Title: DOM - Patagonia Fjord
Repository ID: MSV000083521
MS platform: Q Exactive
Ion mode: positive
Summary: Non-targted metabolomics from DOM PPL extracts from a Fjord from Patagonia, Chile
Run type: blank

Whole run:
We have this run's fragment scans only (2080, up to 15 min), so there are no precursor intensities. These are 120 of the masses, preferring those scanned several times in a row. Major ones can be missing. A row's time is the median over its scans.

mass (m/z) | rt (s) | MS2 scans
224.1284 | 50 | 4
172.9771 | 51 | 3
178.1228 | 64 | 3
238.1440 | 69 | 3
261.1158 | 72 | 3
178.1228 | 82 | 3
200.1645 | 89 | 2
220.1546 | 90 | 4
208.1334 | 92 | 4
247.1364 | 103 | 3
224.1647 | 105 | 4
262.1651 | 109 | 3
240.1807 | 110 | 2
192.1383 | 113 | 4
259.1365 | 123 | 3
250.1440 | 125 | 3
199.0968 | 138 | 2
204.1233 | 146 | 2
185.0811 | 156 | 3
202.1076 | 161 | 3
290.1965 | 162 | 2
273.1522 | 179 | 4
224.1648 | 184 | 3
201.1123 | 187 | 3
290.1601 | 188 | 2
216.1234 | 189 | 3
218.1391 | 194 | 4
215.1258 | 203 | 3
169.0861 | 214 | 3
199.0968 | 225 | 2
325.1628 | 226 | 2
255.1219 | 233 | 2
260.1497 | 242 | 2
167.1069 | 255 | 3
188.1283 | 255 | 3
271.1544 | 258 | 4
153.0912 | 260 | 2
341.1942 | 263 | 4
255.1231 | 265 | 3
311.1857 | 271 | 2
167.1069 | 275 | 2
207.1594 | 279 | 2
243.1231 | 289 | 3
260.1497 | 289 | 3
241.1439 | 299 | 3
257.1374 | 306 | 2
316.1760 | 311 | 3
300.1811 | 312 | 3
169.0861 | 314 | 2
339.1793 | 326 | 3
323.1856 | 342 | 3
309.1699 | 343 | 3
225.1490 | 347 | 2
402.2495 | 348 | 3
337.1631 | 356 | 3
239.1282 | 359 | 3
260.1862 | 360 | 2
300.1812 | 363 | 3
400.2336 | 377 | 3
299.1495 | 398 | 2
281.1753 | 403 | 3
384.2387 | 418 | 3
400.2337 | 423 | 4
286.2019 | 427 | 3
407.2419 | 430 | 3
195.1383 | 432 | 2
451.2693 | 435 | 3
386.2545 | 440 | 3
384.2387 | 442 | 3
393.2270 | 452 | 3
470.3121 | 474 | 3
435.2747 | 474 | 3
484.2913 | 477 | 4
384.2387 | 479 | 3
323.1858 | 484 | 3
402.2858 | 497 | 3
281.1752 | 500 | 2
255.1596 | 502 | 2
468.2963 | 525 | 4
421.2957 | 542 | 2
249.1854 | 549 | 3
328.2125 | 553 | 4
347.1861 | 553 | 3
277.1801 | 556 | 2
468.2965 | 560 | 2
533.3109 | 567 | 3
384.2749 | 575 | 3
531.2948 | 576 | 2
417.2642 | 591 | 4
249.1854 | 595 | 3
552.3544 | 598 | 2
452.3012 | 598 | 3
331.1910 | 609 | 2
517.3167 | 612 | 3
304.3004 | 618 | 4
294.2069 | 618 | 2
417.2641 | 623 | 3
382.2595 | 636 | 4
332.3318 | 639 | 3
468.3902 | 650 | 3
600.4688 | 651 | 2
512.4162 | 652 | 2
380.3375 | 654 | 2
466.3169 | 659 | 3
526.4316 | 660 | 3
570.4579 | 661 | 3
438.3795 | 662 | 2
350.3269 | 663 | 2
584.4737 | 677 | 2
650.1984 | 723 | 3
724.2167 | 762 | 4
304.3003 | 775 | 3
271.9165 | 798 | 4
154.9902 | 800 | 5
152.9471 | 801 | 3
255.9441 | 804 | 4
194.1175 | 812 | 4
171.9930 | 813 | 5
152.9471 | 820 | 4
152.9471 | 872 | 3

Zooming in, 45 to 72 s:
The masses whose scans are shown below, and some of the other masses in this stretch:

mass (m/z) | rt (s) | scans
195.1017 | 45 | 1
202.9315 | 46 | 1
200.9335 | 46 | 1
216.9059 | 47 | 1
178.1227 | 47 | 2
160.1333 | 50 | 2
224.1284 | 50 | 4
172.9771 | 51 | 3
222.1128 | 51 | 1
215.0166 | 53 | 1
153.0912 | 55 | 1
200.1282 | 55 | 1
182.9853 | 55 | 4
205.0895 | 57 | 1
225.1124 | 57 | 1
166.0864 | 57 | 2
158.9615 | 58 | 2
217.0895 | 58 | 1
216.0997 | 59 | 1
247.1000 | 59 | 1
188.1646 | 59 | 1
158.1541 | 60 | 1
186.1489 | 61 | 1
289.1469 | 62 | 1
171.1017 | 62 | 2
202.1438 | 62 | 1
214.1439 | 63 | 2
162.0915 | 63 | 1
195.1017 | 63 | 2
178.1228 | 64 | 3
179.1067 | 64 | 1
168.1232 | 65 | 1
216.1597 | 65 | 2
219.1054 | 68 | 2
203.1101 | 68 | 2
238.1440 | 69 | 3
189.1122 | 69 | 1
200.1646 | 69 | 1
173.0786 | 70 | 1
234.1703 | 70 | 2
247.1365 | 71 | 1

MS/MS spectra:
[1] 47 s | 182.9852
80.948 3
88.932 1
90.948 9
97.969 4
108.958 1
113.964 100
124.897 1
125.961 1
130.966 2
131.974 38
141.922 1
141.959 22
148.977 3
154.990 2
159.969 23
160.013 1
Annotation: Likely inorganic or metal-containing ion. Estimated probability 0.80.

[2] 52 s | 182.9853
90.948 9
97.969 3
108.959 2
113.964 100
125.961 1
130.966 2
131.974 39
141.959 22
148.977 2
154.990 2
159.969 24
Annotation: Likely inorganic or metal-containing ion. Estimated probability 0.80.

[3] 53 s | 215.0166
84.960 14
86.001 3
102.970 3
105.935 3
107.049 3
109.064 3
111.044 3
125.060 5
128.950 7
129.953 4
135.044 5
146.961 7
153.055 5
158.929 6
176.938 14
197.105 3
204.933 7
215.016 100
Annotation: Likely inorganic or metal-containing ion. Estimated probability 0.65.

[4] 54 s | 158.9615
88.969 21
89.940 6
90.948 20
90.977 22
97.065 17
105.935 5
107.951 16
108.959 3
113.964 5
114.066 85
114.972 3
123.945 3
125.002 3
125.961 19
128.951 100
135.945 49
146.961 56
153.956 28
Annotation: Likely salt cluster ion. Estimated probability 0.80.

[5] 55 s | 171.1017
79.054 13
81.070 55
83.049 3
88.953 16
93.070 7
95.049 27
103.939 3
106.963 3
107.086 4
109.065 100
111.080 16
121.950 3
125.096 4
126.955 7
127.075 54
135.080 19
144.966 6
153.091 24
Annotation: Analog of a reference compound (CC=CC(CC(=O)O)CC(=O)O); mass difference -1.9793, +CH2 -O. Likely C9H14O3, observed as [M+H]+. Treat the relationship as a lead only.
Assigned peaks:
- m/z 153.091 C9H13O2+ (H2O lost)
- m/z 111.080 C7H11O+ (C2H4O2 lost)
- m/z 109.065 C7H9O+ (C2H6O2 lost)
- m/z 107.086 C8H11+ (CH2O2 + H2O lost)
- m/z 95.049 C6H7O+ (C3H8O2 lost)
- m/z 93.070 C7H9+ (C2H6O3 lost)
- m/z 83.049 C5H7O+ (C4H8O2 lost)
- m/z 81.070 C6H9+ (C3H6O3 lost)
- m/z 79.054 C6H7+ (C3H8O3 lost)

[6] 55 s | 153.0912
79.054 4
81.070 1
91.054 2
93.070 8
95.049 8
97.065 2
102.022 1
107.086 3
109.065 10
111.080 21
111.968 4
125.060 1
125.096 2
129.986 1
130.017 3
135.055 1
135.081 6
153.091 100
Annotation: The ion is C9H13O2+. Estimated probability 1.00.
Assigned peaks:
- m/z 153.091 C9H13O2+ (precursor)
- m/z 125.060 C7H9O2+ (C2H4 lost)
- m/z 111.080 C7H11O+ (C2H2O lost)
- m/z 109.065 C7H9O+ (C2H4O lost)
- m/z 107.086 C8H11+ (CH2O2 lost)
- m/z 97.065 C6H9O+ (C3H4O lost)
- m/z 95.049 C6H7O+ (C3H6O lost)
- m/z 93.070 C7H9+ (C2H4O2 lost)
- m/z 91.054 C7H7+ (C2H6O2 lost)
- m/z 81.070 C6H9+ (C3H4O2 lost)
- m/z 79.054 C6H7+ (C3H6O2 lost)

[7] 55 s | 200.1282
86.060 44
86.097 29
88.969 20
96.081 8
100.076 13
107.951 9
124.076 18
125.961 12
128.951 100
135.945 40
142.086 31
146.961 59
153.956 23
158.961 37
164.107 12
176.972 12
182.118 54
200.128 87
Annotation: The ion is C10H18NO3+. A better scan would help confirm this.

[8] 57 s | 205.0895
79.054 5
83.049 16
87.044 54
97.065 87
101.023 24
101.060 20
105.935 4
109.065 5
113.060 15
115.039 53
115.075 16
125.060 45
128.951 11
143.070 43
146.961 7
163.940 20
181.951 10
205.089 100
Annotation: Tentative composition C9H17O3S+. A better scan would help confirm this. Estimated probability 0.71.
Assigned peaks:
- m/z 205.089 C9H17O3S+ (precursor)
- m/z 143.070 C7H11O3+ (C2H6S lost)
- m/z 125.060 C7H9O2+
- m/z 115.075 C6H11O2+ (C3H6OS lost)
- m/z 115.039 C5H7O3+ (C4H10S lost)
- m/z 113.060 C6H9O2+ (C3H8OS lost)
- m/z 109.065 C7H9O+
- m/z 101.060 C5H9O2+
- m/z 101.023 C4H5O3+
- m/z 97.065 C6H9O+
- m/z 87.044 C4H7O2+
- m/z 83.049 C5H7O+
- m/z 79.054 C6H7+

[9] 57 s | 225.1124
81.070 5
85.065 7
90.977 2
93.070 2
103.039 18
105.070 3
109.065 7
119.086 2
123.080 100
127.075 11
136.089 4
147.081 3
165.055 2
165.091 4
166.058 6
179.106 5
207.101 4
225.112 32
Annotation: Ion C12H17O4+, likely [M+H]+ of C12H16O4; structure open. Estimated probability 0.83.
Assigned peaks:
- m/z 225.112 C12H17O4+ (precursor)
- m/z 207.101 C12H15O3+ (H2O lost)
- m/z 179.106 C11H15O2+ (CH2O2 lost)
- m/z 109.065 C7H9O+
- m/z 103.039 C4H7O3+
- m/z 85.065 C5H9O+
- m/z 81.070 C6H9+

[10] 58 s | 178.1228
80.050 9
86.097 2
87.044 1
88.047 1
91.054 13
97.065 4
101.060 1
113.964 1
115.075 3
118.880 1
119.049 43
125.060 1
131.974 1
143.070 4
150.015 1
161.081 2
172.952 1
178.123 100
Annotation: The ion is C11H16NO+. Estimated probability 1.00.
Possible structures for C11H16NO [M]+ (probability):
- trimethyl(phenacyl)azanium, C[N+](C)(C)CC(=O)c1ccccc1, p=0.14
- (2-formylphenyl)methyl-trimethylazanium, C[N+](C)(C)Cc1ccccc1C=O, p=0.09
- trimethyl-(4-methylbenzoyl)azanium, Cc1ccc(C(=O)[N+](C)(C)C)cc1, p=0.07
- [(E)-2-(4-hydroxyphenyl)ethenyl]-trimethylazanium, C[N+](C)(C)C=Cc1ccc(O)cc1, p=0.06
- not listed, p=0.64
Assigned peaks:
- m/z 178.123 C11H16NO+ (precursor)
- m/z 119.049 C8H7O+ (C3H9N lost)
- m/z 97.065 C6H9O+ (C5H7N lost)
- m/z 91.054 C7H7+ (C4H9NO lost)
- m/z 86.097 C5H12N+ (C6H4O lost)
- m/z 80.050 C5H6N+ (C6H10O lost)

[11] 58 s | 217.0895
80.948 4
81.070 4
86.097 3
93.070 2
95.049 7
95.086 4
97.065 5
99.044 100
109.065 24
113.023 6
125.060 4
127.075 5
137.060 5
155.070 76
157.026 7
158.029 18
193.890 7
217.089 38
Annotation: Tentative composition C10H17O3S+. Estimated probability 0.80.
Assigned peaks:
- m/z 217.089 C10H17O3S+ (precursor)
- m/z 155.070 C8H11O3+ (C2H6S lost)
- m/z 137.060 C8H9O2+
- m/z 125.060 C7H9O2+ (C3H8OS lost)
- m/z 113.023 C5H5O3+
- m/z 109.065 C7H9O+
- m/z 99.044 C5H7O2+
- m/z 97.065 C6H9O+
- m/z 95.086 C7H11+
- m/z 95.049 C6H7O+
- m/z 81.070 C6H9+

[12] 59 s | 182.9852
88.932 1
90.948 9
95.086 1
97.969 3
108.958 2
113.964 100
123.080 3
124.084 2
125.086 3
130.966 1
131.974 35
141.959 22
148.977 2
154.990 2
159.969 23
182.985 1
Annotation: Likely inorganic or metal-containing ion. Estimated probability 0.80.

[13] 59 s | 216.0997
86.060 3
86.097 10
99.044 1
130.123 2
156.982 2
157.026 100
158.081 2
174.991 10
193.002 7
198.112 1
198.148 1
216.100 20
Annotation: The ion is C11H15NNaO2+. Another ion of the same compound would help confirm this. Estimated probability 0.95.
Assigned peaks:
- m/z 216.100 C11H15NNaO2+ (precursor)
- m/z 157.026 C8H6NaO2+ (C3H9N lost)
- m/z 86.097 C5H12N+

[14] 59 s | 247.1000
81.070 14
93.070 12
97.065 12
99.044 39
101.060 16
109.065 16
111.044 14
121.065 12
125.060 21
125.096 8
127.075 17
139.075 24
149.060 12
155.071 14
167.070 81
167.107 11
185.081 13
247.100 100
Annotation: Ranked ion formulas (unconfirmed): C11H19O4S+, score 0.82. The first would be C11H18O4S as [M+H]+. Under C11H19O4S+: assigned ions: 185.081 C9H13O4+, 167.107 C10H15O2+, 167.070 C9H11O3+, 155.071 C8H11O3+, 149.060 C9H9O2+, 139.075 C8H11O2+, 125.060 C7H9O2+, 121.065 C8H9O+, 111.044 C6H7O2+, 109.065 C7H9O+, 101.060 C5H9O2+, 99.044 C5H7O2+, 97.065 C6H9O+, 93.070 C7H9+, 81.070 C6H9+. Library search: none.

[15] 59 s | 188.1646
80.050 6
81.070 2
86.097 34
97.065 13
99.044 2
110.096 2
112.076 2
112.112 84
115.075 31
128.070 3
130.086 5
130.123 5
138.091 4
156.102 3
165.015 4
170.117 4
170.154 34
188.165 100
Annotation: The ion is C10H22NO2+. Estimated probability 0.99.
Assigned peaks:
- m/z 188.165 C10H22NO2+ (precursor)
- m/z 170.154 C10H20NO+ (H2O lost)
- m/z 130.123 C7H16NO+ (C3H6O lost)
- m/z 130.086 C6H12NO2+ (C4H10 lost)
- m/z 115.075 C6H11O2+ (C4H11N lost)
- m/z 112.112 C7H14N+ (C3H8O2 lost)
- m/z 97.065 C6H9O+
- m/z 86.097 C5H12N+
- m/z 80.050 C5H6N+

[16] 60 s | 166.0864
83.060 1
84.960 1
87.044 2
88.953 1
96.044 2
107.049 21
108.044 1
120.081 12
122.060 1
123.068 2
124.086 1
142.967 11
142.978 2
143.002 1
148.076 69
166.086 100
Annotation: Ion C9H12NO2+, likely [M+H]+ of C9H11NO2; structure open. Estimated probability 0.78.
Assigned peaks:
- m/z 166.086 C9H12NO2+ (precursor)
- m/z 148.076 C9H10NO+ (H2O lost)
- m/z 120.081 C8H10N+ (CH2O2 lost)
- m/z 107.049 C7H7O+ (C2H5NO lost)

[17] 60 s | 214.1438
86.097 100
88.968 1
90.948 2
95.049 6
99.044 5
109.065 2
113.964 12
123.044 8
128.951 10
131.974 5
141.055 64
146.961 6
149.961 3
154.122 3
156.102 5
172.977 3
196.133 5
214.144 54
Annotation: The ion is C11H20NO3+. Estimated probability 1.00.
Assigned peaks:
- m/z 214.144 C11H20NO3+ (precursor)
- m/z 196.133 C11H18NO2+ (H2O lost)
- m/z 156.102 C8H14NO2+ (C3H6O lost)
- m/z 141.055 C7H9O3+ (C4H11N lost)
- m/z 99.044 C5H7O2+
- m/z 95.049 C6H7O+
- m/z 86.097 C5H12N+

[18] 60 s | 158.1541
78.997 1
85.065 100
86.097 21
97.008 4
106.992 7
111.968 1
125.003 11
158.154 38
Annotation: Ion C9H20NO+, likely [M+H]+ of C9H19NO; structure open. Estimated probability 0.95.
Possible structures for C9H19NO [M+H]+ (probability):
- 5-(diethylamino)pentan-2-one, CCN(CC)CCCC(C)=O, p=0.24
- not listed, p=0.76
Assigned peaks:
- m/z 158.154 C9H20NO+ (precursor)
- m/z 86.097 C5H12N+ (C4H8O lost)
- m/z 85.065 C5H9O+ (C4H11N lost)

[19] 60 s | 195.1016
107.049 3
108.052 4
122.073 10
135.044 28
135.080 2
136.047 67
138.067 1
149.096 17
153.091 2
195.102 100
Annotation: Ion C11H15O3+, likely [M+H]+ of C11H14O3; structure open.

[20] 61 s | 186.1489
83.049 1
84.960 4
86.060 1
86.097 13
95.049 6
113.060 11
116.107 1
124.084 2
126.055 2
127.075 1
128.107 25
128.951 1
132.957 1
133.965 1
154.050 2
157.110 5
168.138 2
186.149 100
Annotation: The ion is C10H20NO2+. Estimated probability 0.99.
Assigned peaks:
- m/z 186.149 C10H20NO2+ (precursor)
- m/z 168.138 C10H18NO+ (H2O lost)
- m/z 128.107 C7H14NO+ (C3H6O lost)
- m/z 116.107 C6H14NO+ (C4H6O lost)
- m/z 113.060 C6H9O2+ (C4H11N lost)
- m/z 95.049 C6H7O+
- m/z 86.097 C5H12N+
- m/z 86.060 C4H8NO+
- m/z 83.049 C5H7O+

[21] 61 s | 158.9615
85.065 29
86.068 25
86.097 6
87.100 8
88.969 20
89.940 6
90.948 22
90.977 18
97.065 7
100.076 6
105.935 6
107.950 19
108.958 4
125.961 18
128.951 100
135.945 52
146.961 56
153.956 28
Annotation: Likely salt cluster ion. Estimated probability 0.80.

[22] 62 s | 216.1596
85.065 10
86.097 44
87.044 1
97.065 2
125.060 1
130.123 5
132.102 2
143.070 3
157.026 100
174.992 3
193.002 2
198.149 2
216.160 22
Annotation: Ion C11H22NO3+, likely [M+H]+ of C11H21NO3; structure open. Much of the strong signal is not assigned to this ion.

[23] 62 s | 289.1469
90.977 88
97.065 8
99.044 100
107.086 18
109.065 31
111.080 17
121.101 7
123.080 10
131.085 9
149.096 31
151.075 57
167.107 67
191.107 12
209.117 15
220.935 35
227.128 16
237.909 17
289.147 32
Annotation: Small ions: 167.107 C10H15O2+, 131.085 C10H11+, 111.080 C7H11O+, 109.065 C7H9O+, 107.086 C8H11+, 99.044 C5H7O2+, 97.065 C6H9O+. Formula: undetermined. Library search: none.

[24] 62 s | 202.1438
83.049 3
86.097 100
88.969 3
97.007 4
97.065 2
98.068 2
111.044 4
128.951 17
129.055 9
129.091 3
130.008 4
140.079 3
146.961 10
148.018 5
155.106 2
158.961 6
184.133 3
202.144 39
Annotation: Tentative composition C10H20NO3+. Estimated probability 0.83.
Assigned peaks:
- m/z 202.144 C10H20NO3+ (precursor)
- m/z 129.055 C6H9O3+ (C4H11N lost)
- m/z 111.044 C6H7O2+
- m/z 86.097 C5H12N+

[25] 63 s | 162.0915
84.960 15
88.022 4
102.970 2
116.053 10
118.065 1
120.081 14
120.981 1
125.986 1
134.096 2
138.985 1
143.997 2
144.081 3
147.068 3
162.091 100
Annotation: Tentative composition C10H12NO+.

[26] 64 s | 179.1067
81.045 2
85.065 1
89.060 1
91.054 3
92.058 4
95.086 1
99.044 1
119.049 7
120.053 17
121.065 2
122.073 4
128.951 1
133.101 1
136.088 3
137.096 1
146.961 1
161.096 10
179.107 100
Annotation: Ion C11H15O2+, likely [M+H]+ of C11H14O2; structure open. Estimated probability 0.82.
Assigned peaks:
- m/z 179.107 C11H15O2+ (precursor)
- m/z 161.096 C11H13O+ (H2O lost)
- m/z 137.096 C9H13O+ (C2H2O lost)
- m/z 136.088 C9H12O+•
- m/z 122.073 C8H10O+•
- m/z 121.065 C8H9O+ (C3H6O lost)
- m/z 119.049 C8H7O+ (C3H8O lost)
- m/z 95.086 C7H11+ (C4H4O2 lost)
- m/z 91.054 C7H7+ (C4H8O2 lost)
- m/z 85.065 C5H9O+ (C6H6O lost)

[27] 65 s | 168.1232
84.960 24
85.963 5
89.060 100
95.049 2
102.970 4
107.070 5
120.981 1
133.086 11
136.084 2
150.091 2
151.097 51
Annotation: Likely Triethylene glycol, OCCOCCOCCO (C6H14O4, [M+NH4]+). Estimated probability 0.81. Class: Organooxygen compounds.
Possible structures for C6H14O4 [M+NH4]+ (probability):
- Triethylene glycol, OCCOCCOCCO, p=0.81
- not listed, p=0.19
Assigned peaks:
- m/z 151.097 C6H15O4+ (NH3 lost)
- m/z 107.070 C4H11O3+ (piece *OCCOCCO)
- m/z 89.060 C4H9O2+ (piece *CCOCCO)

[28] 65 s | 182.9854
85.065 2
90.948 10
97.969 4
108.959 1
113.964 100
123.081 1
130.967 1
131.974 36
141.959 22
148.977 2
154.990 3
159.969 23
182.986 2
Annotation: Likely inorganic or metal-containing ion. Estimated probability 0.80.

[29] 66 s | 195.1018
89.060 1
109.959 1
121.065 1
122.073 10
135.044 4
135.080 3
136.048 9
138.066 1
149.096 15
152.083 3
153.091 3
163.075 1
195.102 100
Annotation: Ion C11H15O3+, likely [M+H]+ of C11H14O3; structure open. Estimated probability 0.85.
Assigned peaks:
- m/z 195.102 C11H15O3+ (precursor)
- m/z 163.075 C10H11O2+ (CH4O lost)
- m/z 153.091 C9H13O2+ (C2H2O lost)
- m/z 152.083 C9H12O2+•
- m/z 135.044 C8H7O2+ (C3H8O lost)
- m/z 122.073 C8H10O+•
- m/z 121.065 C8H9O+ (C3H6O2 lost)

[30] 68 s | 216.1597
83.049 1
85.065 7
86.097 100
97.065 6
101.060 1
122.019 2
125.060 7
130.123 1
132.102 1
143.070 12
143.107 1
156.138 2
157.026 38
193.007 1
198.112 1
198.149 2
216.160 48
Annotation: Ion C11H22NO3+, likely [M+H]+ of C11H21NO3; structure open. Estimated probability 0.84.
Assigned peaks:
- m/z 216.160 C11H22NO3+ (precursor)
- m/z 143.070 C7H11O3+ (C4H11N lost)
- m/z 97.065 C6H9O+
- m/z 86.097 C5H12N+
- m/z 85.065 C5H9O+

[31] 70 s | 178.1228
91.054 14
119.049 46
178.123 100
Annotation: The ion is C11H16NO+. Estimated probability 1.00.
Assigned peaks:
- m/z 178.123 C11H16NO+ (precursor)
- m/z 119.049 C8H7O+ (C3H9N lost)
- m/z 91.054 C7H7+ (C4H9NO lost)

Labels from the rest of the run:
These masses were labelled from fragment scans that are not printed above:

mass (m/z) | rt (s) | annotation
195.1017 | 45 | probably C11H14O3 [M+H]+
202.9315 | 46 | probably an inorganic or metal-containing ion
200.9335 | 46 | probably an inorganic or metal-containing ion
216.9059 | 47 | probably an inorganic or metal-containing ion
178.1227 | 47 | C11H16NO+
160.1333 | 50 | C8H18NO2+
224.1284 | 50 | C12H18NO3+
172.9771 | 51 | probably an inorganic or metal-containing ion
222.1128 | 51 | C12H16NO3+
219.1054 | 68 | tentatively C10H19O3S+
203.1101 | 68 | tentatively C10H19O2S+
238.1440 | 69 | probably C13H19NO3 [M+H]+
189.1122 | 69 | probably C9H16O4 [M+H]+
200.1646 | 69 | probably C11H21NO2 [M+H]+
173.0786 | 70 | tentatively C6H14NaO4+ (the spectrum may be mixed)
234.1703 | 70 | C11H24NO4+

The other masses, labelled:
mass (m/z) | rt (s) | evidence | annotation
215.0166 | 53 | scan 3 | probably an inorganic or metal-containing ion
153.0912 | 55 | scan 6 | C9H13O2+
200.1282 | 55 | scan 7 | probably C10H18NO3+
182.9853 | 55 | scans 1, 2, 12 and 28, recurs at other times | probably an inorganic or metal-containing ion (perhaps background, or a peak's tail)
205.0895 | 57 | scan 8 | tentatively C9H17O3S+
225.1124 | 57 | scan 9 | probably C12H16O4 [M+H]+
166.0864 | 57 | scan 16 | probably C9H11NO2 [M+H]+
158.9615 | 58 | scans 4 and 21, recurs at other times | probably a salt cluster ion (perhaps background, or a peak's tail)
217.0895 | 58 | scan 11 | tentatively C10H17O3S+
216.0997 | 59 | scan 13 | probably C11H15NNaO2+
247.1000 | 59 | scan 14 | unlabelled
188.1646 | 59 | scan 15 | C10H22NO2+
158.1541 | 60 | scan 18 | probably C9H19NO [M+H]+
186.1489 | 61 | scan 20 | C10H20NO2+
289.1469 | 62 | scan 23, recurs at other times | unlabelled (perhaps background, or a peak's tail)
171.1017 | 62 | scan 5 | probably C9H14O3 [M+H]+
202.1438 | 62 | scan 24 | tentatively C10H20NO3+
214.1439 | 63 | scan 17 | C11H20NO3+
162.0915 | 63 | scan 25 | tentatively C10H12NO+
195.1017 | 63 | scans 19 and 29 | probably C11H14O3 [M+H]+
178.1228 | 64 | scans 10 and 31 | C11H16NO+
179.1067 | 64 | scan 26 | probably C11H14O2 [M+H]+
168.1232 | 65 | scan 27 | likely Triethylene glycol, C6H14O4 [M+NH4]+, usually a lab contaminant
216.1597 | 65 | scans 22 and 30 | probably C11H21NO3 [M+H]+ (the spectrum may be mixed)
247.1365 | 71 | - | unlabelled